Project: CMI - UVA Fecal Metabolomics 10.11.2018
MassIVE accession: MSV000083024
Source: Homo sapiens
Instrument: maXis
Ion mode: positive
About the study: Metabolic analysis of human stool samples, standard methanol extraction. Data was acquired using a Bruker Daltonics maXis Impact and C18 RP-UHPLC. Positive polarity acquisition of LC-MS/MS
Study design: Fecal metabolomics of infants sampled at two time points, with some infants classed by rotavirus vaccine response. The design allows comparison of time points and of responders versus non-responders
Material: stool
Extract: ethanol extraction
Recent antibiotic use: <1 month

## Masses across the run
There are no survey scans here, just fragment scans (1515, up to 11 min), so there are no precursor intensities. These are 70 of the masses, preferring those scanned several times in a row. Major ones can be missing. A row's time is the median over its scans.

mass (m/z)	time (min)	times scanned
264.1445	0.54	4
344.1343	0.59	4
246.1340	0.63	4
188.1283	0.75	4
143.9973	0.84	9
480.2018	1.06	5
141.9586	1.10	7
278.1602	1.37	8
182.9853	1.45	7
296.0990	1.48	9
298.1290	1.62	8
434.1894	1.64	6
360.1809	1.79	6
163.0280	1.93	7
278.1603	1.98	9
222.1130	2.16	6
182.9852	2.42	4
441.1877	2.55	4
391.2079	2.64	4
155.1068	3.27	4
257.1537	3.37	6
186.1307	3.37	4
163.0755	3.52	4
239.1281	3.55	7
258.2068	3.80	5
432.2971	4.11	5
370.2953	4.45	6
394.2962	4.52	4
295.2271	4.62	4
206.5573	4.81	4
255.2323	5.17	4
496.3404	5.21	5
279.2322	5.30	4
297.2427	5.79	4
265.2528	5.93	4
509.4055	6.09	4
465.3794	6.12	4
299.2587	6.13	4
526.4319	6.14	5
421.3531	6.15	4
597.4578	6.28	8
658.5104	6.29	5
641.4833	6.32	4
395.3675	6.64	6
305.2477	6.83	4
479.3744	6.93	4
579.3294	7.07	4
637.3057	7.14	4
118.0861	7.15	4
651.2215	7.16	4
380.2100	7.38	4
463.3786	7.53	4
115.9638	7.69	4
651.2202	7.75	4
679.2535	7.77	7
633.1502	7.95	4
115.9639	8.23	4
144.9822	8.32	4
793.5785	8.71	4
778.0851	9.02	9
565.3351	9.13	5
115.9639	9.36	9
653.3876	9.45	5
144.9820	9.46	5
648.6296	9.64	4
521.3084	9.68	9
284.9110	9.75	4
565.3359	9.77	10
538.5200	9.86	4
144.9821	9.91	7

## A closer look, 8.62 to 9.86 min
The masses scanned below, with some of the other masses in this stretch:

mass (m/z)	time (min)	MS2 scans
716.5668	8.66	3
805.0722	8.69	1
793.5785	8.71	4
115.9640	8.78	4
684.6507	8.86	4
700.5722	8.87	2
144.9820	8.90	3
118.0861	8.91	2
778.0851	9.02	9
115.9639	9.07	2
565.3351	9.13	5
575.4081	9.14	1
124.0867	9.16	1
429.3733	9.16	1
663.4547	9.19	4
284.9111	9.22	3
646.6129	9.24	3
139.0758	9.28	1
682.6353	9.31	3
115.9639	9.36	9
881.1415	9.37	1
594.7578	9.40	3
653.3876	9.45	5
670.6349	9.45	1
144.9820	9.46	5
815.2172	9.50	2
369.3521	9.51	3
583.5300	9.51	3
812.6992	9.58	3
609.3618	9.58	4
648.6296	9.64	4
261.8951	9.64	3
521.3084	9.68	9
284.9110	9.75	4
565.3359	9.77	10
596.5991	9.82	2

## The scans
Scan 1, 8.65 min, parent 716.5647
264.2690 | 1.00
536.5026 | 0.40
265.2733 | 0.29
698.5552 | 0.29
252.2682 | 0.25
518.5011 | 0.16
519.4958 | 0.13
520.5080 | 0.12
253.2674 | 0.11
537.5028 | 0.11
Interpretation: C40H78NO9+; most likely C40H77NO9 as [M+H]+. No structure assigned.
Fragment ions:
  252.2682 C17H34N+
  264.2690 C18H34N+
  520.5080 C34H66NO2+ (C6H12O7 lost)
  536.5026 C34H66NO3+ (C6H12O6 lost)
  537.5028 C38H65O+
  698.5552 C40H76NO8+ (H2O lost)

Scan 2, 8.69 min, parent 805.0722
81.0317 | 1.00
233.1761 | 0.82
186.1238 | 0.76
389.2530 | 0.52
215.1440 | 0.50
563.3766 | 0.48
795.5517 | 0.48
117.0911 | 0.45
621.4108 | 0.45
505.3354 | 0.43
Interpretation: Small ions: 117.0911 C6H13O2+.

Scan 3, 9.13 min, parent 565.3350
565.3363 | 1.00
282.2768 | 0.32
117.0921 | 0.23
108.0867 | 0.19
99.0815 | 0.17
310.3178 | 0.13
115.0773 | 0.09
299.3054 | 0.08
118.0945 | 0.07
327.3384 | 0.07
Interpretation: Not annotated.

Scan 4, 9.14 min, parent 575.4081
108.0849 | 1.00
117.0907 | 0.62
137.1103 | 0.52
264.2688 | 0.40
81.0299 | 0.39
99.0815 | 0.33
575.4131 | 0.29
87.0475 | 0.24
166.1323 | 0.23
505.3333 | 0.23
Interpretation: Small ions: 117.0907 C6H13O2+.

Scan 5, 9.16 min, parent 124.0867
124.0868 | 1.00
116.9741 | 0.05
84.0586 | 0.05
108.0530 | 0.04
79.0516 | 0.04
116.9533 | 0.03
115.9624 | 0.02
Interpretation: Best ion formula, uncertain: C6H10N3+. This scan alone may not settle the call.

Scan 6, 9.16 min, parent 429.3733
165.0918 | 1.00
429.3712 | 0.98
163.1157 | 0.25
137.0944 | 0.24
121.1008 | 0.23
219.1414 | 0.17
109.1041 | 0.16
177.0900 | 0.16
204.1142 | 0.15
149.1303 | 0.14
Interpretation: Best ion formula, uncertain: C29H49O2+.

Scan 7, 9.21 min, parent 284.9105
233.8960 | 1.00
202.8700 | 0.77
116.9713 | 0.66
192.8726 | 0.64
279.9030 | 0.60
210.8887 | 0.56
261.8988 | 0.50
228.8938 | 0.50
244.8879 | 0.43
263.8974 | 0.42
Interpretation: Reads as inorganic or metal-containing ion.

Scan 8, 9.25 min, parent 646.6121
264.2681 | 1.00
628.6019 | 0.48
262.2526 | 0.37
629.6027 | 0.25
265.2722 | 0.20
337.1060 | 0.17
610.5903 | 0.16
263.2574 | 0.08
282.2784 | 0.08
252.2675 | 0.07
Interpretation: Fragments are those of a ceramide. Mass fits Cer 42:3;O2, C42H79NO3, as [M+H]+. Only the total of carbons and double bonds is known.
Fragment ions:
  262.2526 C18H32N+
  264.2681 C18H34N+
  282.2784 C18H36NO+
  628.6019 C42H78NO2+ (H2O lost)

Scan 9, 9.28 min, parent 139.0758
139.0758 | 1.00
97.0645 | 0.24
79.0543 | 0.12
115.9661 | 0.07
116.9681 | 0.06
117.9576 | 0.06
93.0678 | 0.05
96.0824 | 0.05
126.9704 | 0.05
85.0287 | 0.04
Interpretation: C8H11O2+; most likely C8H10O2 as [M+H]+. No structure assigned.
Fragment ions:
  79.0543 C6H7+ (C2H4O2 lost)
  85.0287 C4H5O2+ (C4H6 lost)
  97.0645 C6H9O+ (C2H2O lost)
  139.0758 precursor
Candidates for C8H10O2 [M+H]+, with the chance of each:
  3-Acetyl-2,5-dimethylfuran, CC(=O)c1cc(C)oc1C 0.31
  2-bicyclo[3.1.0]hex-2-enyl acetate, CC(=O)OC1=CCC2CC12 0.03
  not listed 0.66

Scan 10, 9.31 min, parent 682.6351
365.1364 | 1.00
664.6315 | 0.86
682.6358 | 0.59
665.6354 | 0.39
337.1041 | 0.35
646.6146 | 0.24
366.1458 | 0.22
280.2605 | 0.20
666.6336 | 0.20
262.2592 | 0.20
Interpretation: Best ion formula, uncertain: C42H84NO5+.

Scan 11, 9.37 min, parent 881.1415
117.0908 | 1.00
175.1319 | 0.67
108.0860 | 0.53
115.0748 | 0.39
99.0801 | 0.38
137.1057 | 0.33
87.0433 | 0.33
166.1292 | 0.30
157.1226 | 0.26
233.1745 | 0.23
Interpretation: Small ions: 157.1226 C9H17O2+, 117.0908 C6H13O2+, 99.0801 C6H11O+.

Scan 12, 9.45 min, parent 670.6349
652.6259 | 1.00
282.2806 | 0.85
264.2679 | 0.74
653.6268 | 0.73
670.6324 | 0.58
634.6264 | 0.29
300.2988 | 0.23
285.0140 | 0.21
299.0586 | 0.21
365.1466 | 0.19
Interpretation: Ion formula C41H84NO5+; adduct and structure open.

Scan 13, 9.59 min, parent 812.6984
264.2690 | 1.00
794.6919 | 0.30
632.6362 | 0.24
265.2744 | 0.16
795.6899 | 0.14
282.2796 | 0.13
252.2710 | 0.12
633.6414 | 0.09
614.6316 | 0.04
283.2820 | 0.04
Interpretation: hexosylceramide; HexCer 18:1;O2/24:0; C48H93NO8; [M+H]+.
Fragment ions:
  264.2690 C18H34N+
  282.2796 C18H36NO+

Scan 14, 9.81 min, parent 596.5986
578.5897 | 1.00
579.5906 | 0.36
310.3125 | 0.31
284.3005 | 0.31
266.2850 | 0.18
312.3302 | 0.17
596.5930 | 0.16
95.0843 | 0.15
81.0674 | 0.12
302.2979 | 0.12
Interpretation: Ion formula C38H78NO3+; adduct and structure open.

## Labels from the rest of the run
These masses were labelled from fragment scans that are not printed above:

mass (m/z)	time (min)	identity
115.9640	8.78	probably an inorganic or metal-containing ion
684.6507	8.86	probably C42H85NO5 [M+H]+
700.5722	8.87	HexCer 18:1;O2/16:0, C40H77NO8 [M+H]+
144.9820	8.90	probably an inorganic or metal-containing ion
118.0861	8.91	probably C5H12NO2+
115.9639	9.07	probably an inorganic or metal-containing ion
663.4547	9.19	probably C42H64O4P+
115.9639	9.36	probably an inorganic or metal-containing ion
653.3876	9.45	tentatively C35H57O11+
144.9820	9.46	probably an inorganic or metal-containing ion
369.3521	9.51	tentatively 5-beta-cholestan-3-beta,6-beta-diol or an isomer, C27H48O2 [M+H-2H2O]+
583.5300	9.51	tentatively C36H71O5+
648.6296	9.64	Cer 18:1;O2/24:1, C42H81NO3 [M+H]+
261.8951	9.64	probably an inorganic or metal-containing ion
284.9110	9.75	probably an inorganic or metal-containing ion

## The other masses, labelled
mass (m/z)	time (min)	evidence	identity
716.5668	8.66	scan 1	probably C40H77NO9 [M+H]+
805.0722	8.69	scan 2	unknown
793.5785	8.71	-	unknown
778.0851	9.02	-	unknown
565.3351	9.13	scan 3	unknown
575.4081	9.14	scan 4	unknown
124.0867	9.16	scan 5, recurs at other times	tentatively C6H10N3+ (perhaps background, or a peak's tail)
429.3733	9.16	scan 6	tentatively C29H49O2+
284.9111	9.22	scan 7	probably an inorganic or metal-containing ion
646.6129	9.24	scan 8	Cer 42:3;O2, C42H79NO3 [M+H]+
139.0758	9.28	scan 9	probably C8H10O2 [M+H]+
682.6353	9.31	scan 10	tentatively C42H84NO5+
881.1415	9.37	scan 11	unknown
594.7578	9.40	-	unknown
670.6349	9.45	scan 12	probably C41H84NO5+
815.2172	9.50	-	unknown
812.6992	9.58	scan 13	HexCer 18:1;O2/24:0, C48H93NO8 [M+H]+
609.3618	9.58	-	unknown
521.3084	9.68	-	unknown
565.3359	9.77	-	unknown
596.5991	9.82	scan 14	probably C38H78NO3+